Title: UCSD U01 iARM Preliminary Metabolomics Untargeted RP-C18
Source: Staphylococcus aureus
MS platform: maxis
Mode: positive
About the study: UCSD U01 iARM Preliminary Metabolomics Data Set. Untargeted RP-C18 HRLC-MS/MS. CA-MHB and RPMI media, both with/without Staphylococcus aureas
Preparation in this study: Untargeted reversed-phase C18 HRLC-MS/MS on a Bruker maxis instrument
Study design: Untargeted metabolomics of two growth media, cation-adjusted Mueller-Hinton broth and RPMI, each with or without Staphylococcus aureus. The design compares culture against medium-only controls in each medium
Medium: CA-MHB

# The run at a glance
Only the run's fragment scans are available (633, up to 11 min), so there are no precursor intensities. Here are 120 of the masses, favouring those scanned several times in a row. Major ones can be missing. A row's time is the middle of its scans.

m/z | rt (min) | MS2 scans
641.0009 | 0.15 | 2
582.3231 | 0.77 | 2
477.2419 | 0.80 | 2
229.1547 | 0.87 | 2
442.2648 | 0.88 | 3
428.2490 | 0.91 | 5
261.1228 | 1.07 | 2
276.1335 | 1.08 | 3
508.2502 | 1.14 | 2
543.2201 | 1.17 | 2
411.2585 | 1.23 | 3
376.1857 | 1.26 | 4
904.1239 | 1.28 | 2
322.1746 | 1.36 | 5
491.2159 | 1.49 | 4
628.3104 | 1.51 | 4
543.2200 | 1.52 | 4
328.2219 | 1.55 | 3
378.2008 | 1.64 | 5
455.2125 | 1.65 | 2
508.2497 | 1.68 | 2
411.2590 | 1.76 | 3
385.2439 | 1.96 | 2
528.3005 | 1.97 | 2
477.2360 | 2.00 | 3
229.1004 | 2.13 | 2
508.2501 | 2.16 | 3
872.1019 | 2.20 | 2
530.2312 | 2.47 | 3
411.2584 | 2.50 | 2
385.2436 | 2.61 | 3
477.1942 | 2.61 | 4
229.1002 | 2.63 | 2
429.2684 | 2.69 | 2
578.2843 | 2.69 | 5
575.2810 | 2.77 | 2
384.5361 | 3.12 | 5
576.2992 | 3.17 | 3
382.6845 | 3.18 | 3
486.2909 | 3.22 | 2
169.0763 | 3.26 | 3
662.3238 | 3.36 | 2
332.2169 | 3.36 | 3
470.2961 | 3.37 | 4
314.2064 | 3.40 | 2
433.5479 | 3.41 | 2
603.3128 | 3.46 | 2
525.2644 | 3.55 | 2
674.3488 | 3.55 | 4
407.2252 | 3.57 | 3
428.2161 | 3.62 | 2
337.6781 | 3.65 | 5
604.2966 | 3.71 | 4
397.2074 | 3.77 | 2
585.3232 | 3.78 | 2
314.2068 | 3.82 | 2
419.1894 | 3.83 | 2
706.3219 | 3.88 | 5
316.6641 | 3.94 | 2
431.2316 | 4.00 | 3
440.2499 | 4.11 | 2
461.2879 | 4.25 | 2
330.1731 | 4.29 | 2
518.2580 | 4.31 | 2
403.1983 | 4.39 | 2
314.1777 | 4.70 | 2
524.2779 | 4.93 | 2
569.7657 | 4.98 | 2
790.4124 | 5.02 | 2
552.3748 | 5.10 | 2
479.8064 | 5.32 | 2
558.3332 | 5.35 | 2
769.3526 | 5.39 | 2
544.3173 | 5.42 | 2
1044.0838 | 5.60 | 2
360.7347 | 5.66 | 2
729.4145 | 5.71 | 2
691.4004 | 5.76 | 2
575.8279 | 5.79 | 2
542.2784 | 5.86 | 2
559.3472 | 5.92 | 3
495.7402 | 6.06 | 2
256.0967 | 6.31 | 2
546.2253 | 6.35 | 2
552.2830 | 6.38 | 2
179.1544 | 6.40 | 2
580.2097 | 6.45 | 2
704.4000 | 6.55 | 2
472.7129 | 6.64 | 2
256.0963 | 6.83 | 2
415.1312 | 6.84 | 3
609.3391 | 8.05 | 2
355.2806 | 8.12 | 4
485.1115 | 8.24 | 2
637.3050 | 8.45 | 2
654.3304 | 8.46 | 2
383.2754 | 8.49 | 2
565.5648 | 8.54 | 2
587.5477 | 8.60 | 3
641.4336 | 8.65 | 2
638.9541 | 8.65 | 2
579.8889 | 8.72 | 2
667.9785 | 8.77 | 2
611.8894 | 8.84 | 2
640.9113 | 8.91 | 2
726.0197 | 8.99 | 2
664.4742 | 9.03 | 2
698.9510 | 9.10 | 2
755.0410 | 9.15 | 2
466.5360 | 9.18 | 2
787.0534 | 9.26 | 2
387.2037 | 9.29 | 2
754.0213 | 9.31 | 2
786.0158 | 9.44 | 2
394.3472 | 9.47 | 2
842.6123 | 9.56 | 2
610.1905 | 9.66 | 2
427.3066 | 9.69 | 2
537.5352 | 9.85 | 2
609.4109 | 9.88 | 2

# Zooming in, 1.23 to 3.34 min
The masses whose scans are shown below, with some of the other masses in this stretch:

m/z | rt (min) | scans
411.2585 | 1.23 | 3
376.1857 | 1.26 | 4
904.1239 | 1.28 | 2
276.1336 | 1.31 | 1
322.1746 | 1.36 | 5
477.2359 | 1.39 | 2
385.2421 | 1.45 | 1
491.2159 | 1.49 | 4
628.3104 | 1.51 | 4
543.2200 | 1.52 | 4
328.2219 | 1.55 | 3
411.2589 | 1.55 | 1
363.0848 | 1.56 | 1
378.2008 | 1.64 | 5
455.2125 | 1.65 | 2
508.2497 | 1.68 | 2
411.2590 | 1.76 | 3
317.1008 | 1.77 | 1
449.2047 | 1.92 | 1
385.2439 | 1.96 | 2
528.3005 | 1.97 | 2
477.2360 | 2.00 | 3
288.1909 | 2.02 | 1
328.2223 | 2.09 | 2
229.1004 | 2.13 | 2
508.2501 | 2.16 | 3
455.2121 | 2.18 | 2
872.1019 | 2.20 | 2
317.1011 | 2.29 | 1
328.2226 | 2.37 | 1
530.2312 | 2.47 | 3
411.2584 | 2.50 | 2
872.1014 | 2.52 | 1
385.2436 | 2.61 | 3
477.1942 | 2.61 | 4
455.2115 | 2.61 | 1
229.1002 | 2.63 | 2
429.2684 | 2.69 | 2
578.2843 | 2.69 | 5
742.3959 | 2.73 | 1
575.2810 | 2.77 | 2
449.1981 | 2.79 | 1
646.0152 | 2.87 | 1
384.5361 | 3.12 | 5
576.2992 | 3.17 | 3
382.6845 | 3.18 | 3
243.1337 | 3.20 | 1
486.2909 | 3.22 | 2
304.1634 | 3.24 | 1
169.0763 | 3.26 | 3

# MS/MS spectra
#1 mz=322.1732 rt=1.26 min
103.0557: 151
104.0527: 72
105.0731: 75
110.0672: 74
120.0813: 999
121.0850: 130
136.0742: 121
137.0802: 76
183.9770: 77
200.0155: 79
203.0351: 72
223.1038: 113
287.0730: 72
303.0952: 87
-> Ion C16H24N3O4+, likely [M+H]+ of C16H23N3O4; structure open. This scan alone may not settle the call. (p = 0.77).
Peak assignments:
- 103.0557: C8H7+
- 120.0813: C8H10N+

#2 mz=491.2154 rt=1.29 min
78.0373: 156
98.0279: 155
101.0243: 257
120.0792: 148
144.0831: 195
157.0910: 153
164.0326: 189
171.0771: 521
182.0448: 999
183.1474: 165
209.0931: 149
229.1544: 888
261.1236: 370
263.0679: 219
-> Ion C20H35N4O8S+, likely [M+H]+ of C20H34N4O8S; structure open. (p = 0.88). Likely class: Polypeptides. This scan alone may not settle the call.
Peak assignments:
- 78.0373: C2H8NS+
- 101.0243: C4H5O3+
- 171.0771: C7H11N2O3+
- 182.0448: C8H8NO4+
- 209.0931: C10H13N2O3+
- 229.1544: C11H21N2O3+
- 261.1236: C14H17N2O3+

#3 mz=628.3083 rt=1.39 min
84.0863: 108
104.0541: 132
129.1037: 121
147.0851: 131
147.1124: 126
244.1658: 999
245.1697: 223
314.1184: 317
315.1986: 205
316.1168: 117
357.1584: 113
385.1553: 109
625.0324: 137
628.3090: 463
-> Ion formula probably C27H46N7O8S+. This scan alone may not settle the call. (p = 0.64).
Peak assignments:
- 104.0541: C4H10NS+
- 129.1037: C6H13N2O+
- 147.0851: C7H15OS+
- 147.1124: C6H15N2O2+
- 244.1658: C11H22N3O3+
- 628.3090: precursor
Ranked candidates for C27H45N7O8S [M+H]+:
- CSCCC(NC(=O)C(C)NC(=O)C1CCC(=O)N1)C(=O)NC(C)C(=O)N1CCCC1C(=O)NC(CCCCN)C(=O)O (in silico), p=0.11
- other, p=0.89

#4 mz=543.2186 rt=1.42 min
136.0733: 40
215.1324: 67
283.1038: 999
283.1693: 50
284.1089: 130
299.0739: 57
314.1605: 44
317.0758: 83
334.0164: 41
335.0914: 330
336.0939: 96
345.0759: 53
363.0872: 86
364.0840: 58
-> Ion formula C28H32N4NaO6+; adduct and structure open. This scan alone may not settle the call. (p = 0.96)

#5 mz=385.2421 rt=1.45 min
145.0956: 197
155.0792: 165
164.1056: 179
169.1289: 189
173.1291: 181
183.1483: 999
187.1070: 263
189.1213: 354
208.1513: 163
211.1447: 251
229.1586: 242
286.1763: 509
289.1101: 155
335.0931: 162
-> Ion formula probably C18H33N4O5+. This spectrum alone may not be enough to confirm it. (p = 0.61).
Peak assignments:
- 173.1291: C8H17N2O2+
- 183.1483: C10H19N2O+
- 187.1070: C8H15N2O3+
- 211.1447: C11H19N2O2+
- 229.1586: C16H21O+
- 286.1763: C13H24N3O4+

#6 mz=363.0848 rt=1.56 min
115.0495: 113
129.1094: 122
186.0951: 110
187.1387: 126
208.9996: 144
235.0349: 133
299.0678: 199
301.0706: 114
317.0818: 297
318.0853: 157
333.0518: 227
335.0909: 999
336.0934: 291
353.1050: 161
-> Ion formula probably C21H15O6+. This scan alone may not settle the call. Some main peaks are unassigned, so the spectrum may be mixed.

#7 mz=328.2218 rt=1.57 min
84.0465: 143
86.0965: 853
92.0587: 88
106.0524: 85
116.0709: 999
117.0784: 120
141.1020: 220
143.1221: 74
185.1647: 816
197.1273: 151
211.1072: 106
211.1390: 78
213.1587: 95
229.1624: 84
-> Ion C16H30N3O4+, likely [M+H]+ of C16H29N3O4; structure open. (p = 0.75). Likely class: Carboxylic acids and derivatives.
Peak assignments:
- 84.0465: C4H6NO+
- 86.0965: C5H12N+
- 116.0709: C5H10NO2+
- 141.1020: C7H13N2O+
- 185.1647: C10H21N2O+
- 197.1273: C10H17N2O2+
- 211.1072: C10H15N2O3+
- 213.1587: C11H21N2O2+
Ranked candidates for C16H29N3O4 [M+H]+:
- Ile-Val-Pro, CCC(C)C(N)C(=O)NC(C(=O)N1CCCC1C(=O)O)C(C)C, p=0.20
- Leu-Val-Pro, CC(C)CC(N)C(=O)NC(C(=O)N1CCCC1C(=O)O)C(C)C, p=0.15
- Val-Ile-Pro, CCC(C)C(NC(=O)C(N)C(C)C)C(=O)N1CCCC1C(=O)O, p=0.15
- Val-Leu-Pro, CC(C)CC(NC(=O)C(N)C(C)C)C(=O)N1CCCC1C(=O)O, p=0.07
- other, p=0.43

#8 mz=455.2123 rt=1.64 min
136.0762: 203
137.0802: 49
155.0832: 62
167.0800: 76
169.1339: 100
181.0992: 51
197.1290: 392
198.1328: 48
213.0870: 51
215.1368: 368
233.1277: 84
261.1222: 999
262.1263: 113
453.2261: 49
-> Ion C20H31N4O8+, likely [M+H]+ of C20H30N4O8; structure open. (p = 0.84).
Peak assignments:
- 136.0762: C8H10NO+
- 155.0832: C7H11N2O2+
- 169.1339: C9H17N2O+
- 181.0992: C9H13N2O2+
- 197.1290: C10H17N2O2+
- 213.0870: C9H13N2O4+
Ranked candidates for C20H30N4O8 [M+H]+:
- CC(C)C(NC(=O)C1CCCN1C(=O)C(CCC(=O)O)NC(=O)C1CCC(=O)N1)C(=O)O (in silico), p=0.13
- other, p=0.87

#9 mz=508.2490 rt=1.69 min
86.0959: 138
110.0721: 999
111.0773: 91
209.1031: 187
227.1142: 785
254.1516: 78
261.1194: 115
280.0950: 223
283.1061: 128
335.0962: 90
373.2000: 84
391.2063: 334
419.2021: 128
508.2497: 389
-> Ion C22H34N7O7+, likely [M+H]+ of C22H33N7O7; structure open. (p = 0.88). Likely class: Polypeptides.
Peak assignments:
- 86.0959: C5H12N+
- 110.0721: C5H8N3+
- 254.1516: C12H20N3O3+
- 261.1194: C9H17N4O5+
- 280.0950: C12H14N3O5+
- 335.0962: C14H15N4O6+
- 419.2021: C19H27N6O5+
- 508.2497: precursor
Ranked candidates for C22H33N7O7 [M+H]+:
- CC(C)CC(NC(=O)CNC(=O)C1CCC(=O)N1)C(=O)NC(Cc1cnc[nH]1)C(=O)NC(C)C(=O)O (in silico), p=0.07
- CCC(C)C(NC(=O)CNC(=O)C1CCC(=O)N1)C(=O)NC(Cc1cnc[nH]1)C(=O)NC(C)C(=O)O (in silico), p=0.05
- other, p=0.88

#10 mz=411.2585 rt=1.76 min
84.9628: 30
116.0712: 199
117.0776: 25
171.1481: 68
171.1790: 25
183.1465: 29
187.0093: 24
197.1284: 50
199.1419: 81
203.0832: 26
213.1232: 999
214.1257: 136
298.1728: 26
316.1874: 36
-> [M+H]+ of C20H34N4O5; probably CC(C)C(N)C(=O)NC(C(=O)N1CCCC1C(=O)N1CCCC1C(=O)O)C(C)C or a near isomer. (p = 0.75). Likely class: Polypeptides.
Peak assignments:
- 116.0712: C5H10NO2+
- 171.1481: C9H19N2O+
- 197.1284: C10H17N2O2+
- 213.1232: C10H17N2O3+

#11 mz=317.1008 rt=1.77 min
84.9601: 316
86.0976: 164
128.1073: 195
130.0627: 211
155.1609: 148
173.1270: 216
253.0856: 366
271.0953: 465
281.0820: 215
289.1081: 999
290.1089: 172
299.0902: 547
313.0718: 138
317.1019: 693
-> Losses from the precursor: H2O to 299.0902, CO to 289.1081, CH2O2 to 271.0953, CH2O2 + H2O to 253.0856. Fragments with one fitting formula: 86.0976 C5H12N+. Commonly read as 86.0976 (leucine or isoleucine immonium), though other structures fit.

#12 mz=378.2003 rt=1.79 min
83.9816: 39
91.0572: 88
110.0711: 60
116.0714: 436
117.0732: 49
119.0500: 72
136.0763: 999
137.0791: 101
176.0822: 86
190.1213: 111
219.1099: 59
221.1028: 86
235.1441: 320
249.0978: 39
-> [M+H]+ of C19H27N3O5; probably Tyr-Val-Pro, CC(C)C(NC(=O)C(N)Cc1ccc(O)cc1)C(=O)N1CCCC1C(=O)O or a near isomer. (p = 0.76). Likely class: Carboxylic acids and derivatives.
Peak assignments:
- 110.0711: C5H8N3+
- 116.0714: C5H10NO2+
- 119.0500: C8H7O+
- 136.0763: C8H10NO+
- 176.0822: C9H10N3O+
- 235.1441: C13H19N2O2+

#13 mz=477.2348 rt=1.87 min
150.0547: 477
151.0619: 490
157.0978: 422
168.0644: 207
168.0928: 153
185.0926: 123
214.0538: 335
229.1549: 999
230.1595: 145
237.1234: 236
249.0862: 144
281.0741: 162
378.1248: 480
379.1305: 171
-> Ion C20H37N4O7S+, likely [M+H]+ of C20H36N4O7S; structure open. This scan alone may not settle the call. (p = 0.71).
Peak assignments:
- 150.0547: C8H8NO2+
- 157.0978: C7H13N2O2+
- 185.0926: C8H13N2O3+
- 214.0538: C9H12NO3S+
- 229.1549: C11H21N2O3+
- 237.1234: C12H17N2O3+

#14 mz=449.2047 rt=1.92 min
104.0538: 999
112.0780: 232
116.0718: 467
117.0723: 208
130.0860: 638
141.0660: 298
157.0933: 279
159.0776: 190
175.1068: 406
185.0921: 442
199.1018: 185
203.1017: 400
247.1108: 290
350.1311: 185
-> Ion formula probably C18H33N4O7S+. (p = 0.58).
Peak assignments:
- 104.0538: C4H10NS+
- 112.0780: C6H10NO+
- 116.0718: C5H10NO2+
- 130.0860: C6H12NO2+
- 141.0660: C6H9N2O2+
- 159.0776: C6H11N2O3+
- 175.1068: C7H15N2O3+
- 185.0921: C8H13N2O3+
- 199.1018: C8H15N4S+
- 203.1017: C8H15N2O4+
- 247.1108: C10H19N2O3S+
Ranked candidates for C18H32N4O7S [M+H]+:
- CSCCC(NC(=O)C(NC(=O)C(N)C(C)O)C(C)O)C(=O)N1CCCC1C(=O)O, p=0.38
- other, p=0.62

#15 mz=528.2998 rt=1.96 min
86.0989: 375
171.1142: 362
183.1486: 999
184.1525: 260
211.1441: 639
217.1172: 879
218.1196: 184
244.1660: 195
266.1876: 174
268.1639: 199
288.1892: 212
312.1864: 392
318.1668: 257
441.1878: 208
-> Ion C24H42N5O8+, likely [M+H]+ of C24H41N5O8; structure open. (p = 0.87). Likely class: Polypeptides. This scan alone may not settle the call.
Peak assignments:
- 171.1142: C8H15N2O2+
- 211.1441: C11H19N2O2+
- 244.1660: C11H22N3O3+
- 266.1876: C14H24N3O2+
- 312.1864: C10H26N5O6+
Ranked candidates for C24H41N5O8 [M+H]+:
- CC(C)CC(NC(=O)C1CCCN1)C(=O)NC(C(=O)N1CCCC1C(=O)NC(C(=O)O)C(C)O)C(C)O (in silico), p=0.10
- CCC(C)C(NC(=O)C1CCCN1)C(=O)NC(C(=O)N1CCCC1C(=O)NC(C(=O)O)C(C)O)C(C)O (in silico), p=0.04
- other, p=0.86

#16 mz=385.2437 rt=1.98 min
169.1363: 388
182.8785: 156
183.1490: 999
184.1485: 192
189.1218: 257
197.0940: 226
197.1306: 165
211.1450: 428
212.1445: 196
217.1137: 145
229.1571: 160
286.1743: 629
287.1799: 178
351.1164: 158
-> Ion formula probably C18H33N4O5+. (p = 0.55).
Peak assignments:
- 183.1490: C10H19N2O+
- 197.0940: C9H13N2O3+
- 197.1306: C10H17N2O2+
- 211.1450: C11H19N2O2+
- 212.1445: C15H18N+
- 286.1743: C13H24N3O4+

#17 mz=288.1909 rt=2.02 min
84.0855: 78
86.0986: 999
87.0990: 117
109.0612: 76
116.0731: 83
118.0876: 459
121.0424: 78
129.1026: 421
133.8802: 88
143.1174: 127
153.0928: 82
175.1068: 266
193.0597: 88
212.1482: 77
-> Ion C13H26N3O4+, likely [M+H]+ of C13H25N3O4; structure open. This scan alone may not settle the call. (p = 0.81).
Peak assignments:
- 86.0986: C5H12N+
- 109.0612: C2H9N2O3+
- 118.0876: C5H12NO2+
- 129.1026: C6H13N2O+
- 143.1174: C7H15N2O+
- 153.0928: C9H13O2+
- 175.1068: C7H15N2O3+
Ranked candidates for C13H25N3O4 [M+H]+:
- Leu-Gly-Val, CC(C)CC(N)C(=O)NCC(=O)NC(C(=O)O)C(C)C, p=0.17
- Gly-Ile-Val, CCC(C)C(NC(=O)CN)C(=O)NC(C(=O)O)C(C)C, p=0.13
- Gly-Leu-Val, CC(C)CC(NC(=O)CN)C(=O)NC(C(=O)O)C(C)C, p=0.08
- Ile-Gly-Val, CCC(C)C(N)C(=O)NCC(=O)NC(C(=O)O)C(C)C, p=0.03
- other, p=0.59

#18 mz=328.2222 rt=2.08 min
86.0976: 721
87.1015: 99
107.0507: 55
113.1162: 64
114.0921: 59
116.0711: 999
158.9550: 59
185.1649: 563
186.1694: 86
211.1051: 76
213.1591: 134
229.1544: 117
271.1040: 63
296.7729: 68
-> Ion C16H30N3O4+, likely [M+H]+ of C16H29N3O4; structure open. (p = 0.82). Likely class: Carboxylic acids and derivatives.
Peak assignments:
- 86.0976: C5H12N+
- 107.0507: C7H7O+
- 114.0921: C6H12NO+
- 116.0711: C5H10NO2+
- 185.1649: C10H21N2O+
- 213.1591: C11H21N2O2+
- 229.1544: C11H21N2O3+
Ranked candidates for C16H29N3O4 [M+H]+:
- Ile-Val-Pro, CCC(C)C(N)C(=O)NC(C(=O)N1CCCC1C(=O)O)C(C)C, p=0.19
- Val-Leu-Pro, CC(C)CC(NC(=O)C(N)C(C)C)C(=O)N1CCCC1C(=O)O, p=0.12
- Val-Ile-Pro, CCC(C)C(NC(=O)C(N)C(C)C)C(=O)N1CCCC1C(=O)O, p=0.12
- Leu-Val-Pro, CC(C)CC(N)C(=O)NC(C(=O)N1CCCC1C(=O)O)C(C)C, p=0.11
- other, p=0.46

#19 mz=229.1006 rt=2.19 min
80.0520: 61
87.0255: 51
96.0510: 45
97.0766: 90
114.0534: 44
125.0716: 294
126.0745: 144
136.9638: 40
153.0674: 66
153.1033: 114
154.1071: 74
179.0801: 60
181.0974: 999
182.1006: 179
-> Tentatively cyclo(methionylpropyl), CSCCC1NC(=O)C2CCCN2C1=O or a related isomer (C10H16N2O2S, [M+H]+). (p = 0.54).
Peak assignments:
- 87.0255: C4H7S+
- 97.0766: C5H9N2+
- 125.0716: C6H9N2O+
- 153.0674: C7H9N2O2+
- 153.1033: C8H13N2O+
- 179.0801: C9H11N2O2+
- 181.0974: C9H13N2O2+

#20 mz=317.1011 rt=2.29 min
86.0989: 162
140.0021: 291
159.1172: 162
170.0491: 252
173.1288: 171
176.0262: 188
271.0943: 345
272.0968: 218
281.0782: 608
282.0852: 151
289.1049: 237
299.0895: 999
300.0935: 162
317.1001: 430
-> Losses from the precursor: H2O to 299.0895, CO to 289.1049, CH2O2 to 271.0943.

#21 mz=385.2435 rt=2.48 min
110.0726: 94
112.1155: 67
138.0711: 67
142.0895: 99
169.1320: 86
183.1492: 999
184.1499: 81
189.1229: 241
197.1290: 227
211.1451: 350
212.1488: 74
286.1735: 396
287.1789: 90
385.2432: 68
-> Ion C18H33N4O5+, likely [M+H]+ of C18H32N4O5; structure open. (p = 0.93). Likely class: Polypeptides. This scan alone may not settle the call.
Peak assignments:
- 110.0726: C5H8N3+
- 183.1492: C10H19N2O+
- 189.1229: C8H17N2O3+
- 197.1290: C10H17N2O2+
- 211.1451: C11H19N2O2+
- 385.2432: precursor
Ranked candidates for C18H32N4O5 [M+H]+:
- CC(C)CC(NC(=O)C1CCCN1C(=O)C(N)C(C)C)C(=O)NCC(=O)O (in silico), p=0.14
- CCC(C)C(NC(=O)C1CCCN1C(=O)C(N)C(C)C)C(=O)NCC(=O)O (in silico), p=0.04
- other, p=0.82

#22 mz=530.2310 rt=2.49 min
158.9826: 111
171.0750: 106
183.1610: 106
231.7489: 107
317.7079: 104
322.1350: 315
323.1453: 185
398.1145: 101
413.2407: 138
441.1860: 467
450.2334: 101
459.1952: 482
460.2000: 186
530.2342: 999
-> Ion formula probably C22H33N7NaO7+. Another ion of the same compound would help confirm this. (p = 0.52).
Peak assignments:
- 183.1610: C9H19N4+
- 413.2407: C19H33N4O6+
- 530.2342: precursor

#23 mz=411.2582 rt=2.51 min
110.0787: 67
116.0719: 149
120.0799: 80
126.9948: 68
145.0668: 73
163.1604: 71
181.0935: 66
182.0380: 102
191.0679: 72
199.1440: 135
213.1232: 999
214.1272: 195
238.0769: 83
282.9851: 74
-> Tentatively CC(C)C(N)C(=O)NC(C(=O)N1CCCC1C(=O)N1CCCC1C(=O)O)C(C)C or a related isomer (C20H34N4O5, [M+H]+). This scan alone may not settle the call. (p = 0.58).
Peak assignments:
- 116.0719: C5H10NO2+
- 120.0799: C8H10N+
- 145.0668: C10H9O+
- 181.0935: C4H13N4O4+
- 191.0679: C6H11N2O5+
- 199.1440: C10H19N2O2+
- 213.1232: C10H17N2O3+

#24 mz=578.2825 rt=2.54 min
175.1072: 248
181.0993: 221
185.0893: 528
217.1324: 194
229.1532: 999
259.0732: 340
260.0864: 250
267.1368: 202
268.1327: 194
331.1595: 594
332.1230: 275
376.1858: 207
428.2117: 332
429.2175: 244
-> Ion C24H44N5O9S+, likely [M+H]+ of C24H43N5O9S; structure open. This scan alone may not settle the call. (p = 0.71).
Peak assignments:
- 175.1072: C7H15N2O3+
- 229.1532: C11H21N2O3+

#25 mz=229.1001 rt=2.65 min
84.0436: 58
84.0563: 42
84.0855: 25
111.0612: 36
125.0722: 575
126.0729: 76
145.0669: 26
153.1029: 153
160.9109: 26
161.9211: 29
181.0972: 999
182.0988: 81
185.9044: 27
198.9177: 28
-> Tentatively cyclo(methionylpropyl), CSCCC1NC(=O)C2CCCN2C1=O or a related isomer (C10H16N2O2S, [M+H]+). (p = 0.57).
Peak assignments:
- 84.0436: C4H6NO+
- 125.0722: C6H9N2O+
- 153.1029: C8H13N2O+
- 181.0972: C9H13N2O2+

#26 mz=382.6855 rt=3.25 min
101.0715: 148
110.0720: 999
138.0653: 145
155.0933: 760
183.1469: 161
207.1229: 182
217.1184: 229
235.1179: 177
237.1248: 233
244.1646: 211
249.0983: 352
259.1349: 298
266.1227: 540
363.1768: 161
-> Fragments with one fitting formula: 101.0715 C4H9N2O+.

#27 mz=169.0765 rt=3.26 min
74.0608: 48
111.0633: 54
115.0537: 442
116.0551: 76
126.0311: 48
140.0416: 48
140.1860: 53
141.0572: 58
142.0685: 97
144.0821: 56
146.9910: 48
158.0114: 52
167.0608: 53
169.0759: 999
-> Ion C11H9N2+, likely [M+H]+ of C11H8N2; structure open.

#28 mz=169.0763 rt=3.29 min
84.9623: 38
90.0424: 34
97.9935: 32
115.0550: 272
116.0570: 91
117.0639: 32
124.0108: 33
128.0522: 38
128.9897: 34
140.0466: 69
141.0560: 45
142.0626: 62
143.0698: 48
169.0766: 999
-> Ion C11H9N2+, likely [M+H]+ of C11H8N2; structure open.

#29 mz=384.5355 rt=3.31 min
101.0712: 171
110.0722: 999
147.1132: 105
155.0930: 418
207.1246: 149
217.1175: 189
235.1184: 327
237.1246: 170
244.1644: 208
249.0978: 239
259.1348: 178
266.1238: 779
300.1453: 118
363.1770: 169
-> Fragments with one fitting formula: 101.0712 C4H9N2O+.

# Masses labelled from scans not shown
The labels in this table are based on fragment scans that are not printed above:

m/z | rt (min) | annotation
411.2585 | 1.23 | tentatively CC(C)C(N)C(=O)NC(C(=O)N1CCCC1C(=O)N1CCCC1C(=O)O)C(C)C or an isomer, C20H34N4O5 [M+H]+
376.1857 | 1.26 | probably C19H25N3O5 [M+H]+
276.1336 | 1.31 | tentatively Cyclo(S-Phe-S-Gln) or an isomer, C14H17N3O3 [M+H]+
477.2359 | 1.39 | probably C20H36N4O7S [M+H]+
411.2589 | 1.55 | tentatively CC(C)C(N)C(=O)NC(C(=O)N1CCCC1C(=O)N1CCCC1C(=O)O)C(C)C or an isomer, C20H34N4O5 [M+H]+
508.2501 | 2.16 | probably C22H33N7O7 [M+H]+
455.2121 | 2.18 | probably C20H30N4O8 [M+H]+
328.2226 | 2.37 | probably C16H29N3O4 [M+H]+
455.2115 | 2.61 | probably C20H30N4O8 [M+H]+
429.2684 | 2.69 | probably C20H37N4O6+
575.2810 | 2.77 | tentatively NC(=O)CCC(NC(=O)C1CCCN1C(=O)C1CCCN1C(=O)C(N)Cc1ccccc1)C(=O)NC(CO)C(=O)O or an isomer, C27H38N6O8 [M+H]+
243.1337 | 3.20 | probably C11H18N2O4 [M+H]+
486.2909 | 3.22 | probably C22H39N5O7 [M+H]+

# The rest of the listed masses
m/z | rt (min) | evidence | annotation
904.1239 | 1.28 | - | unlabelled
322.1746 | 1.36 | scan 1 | probably C16H23N3O4 [M+H]+
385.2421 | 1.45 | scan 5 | tentatively C18H33N4O5+
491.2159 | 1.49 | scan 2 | probably C20H34N4O8S [M+H]+
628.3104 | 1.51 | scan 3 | tentatively C27H46N7O8S+
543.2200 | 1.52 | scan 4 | probably C28H32N4NaO6+
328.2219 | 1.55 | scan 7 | probably C16H29N3O4 [M+H]+
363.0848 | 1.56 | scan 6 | tentatively C21H15O6+ (the spectrum may be mixed)
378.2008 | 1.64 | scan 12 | likely Tyr-Val-Pro or an isomer, C19H27N3O5 [M+H]+
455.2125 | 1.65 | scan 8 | probably C20H30N4O8 [M+H]+
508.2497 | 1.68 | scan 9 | probably C22H33N7O7 [M+H]+
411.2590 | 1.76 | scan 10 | likely CC(C)C(N)C(=O)NC(C(=O)N1CCCC1C(=O)N1CCCC1C(=O)O)C(C)C or an isomer, C20H34N4O5 [M+H]+
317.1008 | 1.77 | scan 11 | unlabelled
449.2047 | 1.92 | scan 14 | tentatively C18H33N4O7S+
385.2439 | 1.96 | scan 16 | tentatively C18H33N4O5+
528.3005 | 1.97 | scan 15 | probably C24H41N5O8 [M+H]+
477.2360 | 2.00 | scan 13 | probably C20H36N4O7S [M+H]+
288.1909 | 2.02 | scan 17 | probably C13H25N3O4 [M+H]+
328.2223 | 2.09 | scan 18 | probably C16H29N3O4 [M+H]+
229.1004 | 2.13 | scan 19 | tentatively cyclo(methionylpropyl) or an isomer, C10H16N2O2S [M+H]+
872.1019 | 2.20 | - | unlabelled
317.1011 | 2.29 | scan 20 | unlabelled
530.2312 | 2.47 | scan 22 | tentatively C22H33N7NaO7+
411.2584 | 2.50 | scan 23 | tentatively CC(C)C(N)C(=O)NC(C(=O)N1CCCC1C(=O)N1CCCC1C(=O)O)C(C)C or an isomer, C20H34N4O5 [M+H]+
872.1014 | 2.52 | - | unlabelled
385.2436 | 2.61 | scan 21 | probably C18H32N4O5 [M+H]+
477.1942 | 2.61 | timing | probably [M+Na]+ of the molecule that gives 455.2115 (C20H30N4O8)
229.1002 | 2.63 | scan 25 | tentatively cyclo(methionylpropyl) or an isomer, C10H16N2O2S [M+H]+
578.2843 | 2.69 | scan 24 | probably C24H43N5O9S [M+H]+
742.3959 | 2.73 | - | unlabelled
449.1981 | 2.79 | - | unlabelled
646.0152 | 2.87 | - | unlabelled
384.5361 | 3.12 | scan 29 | unlabelled
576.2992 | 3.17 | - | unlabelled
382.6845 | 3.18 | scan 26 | unlabelled
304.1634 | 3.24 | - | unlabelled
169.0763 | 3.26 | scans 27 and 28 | probably C11H8N2 [M+H]+

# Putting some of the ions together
- At 2.61 min, 2 masses probably come from one molecule, C20H30N4O8: 455.2115 [M+H]+ and 477.1942 [M+Na]+.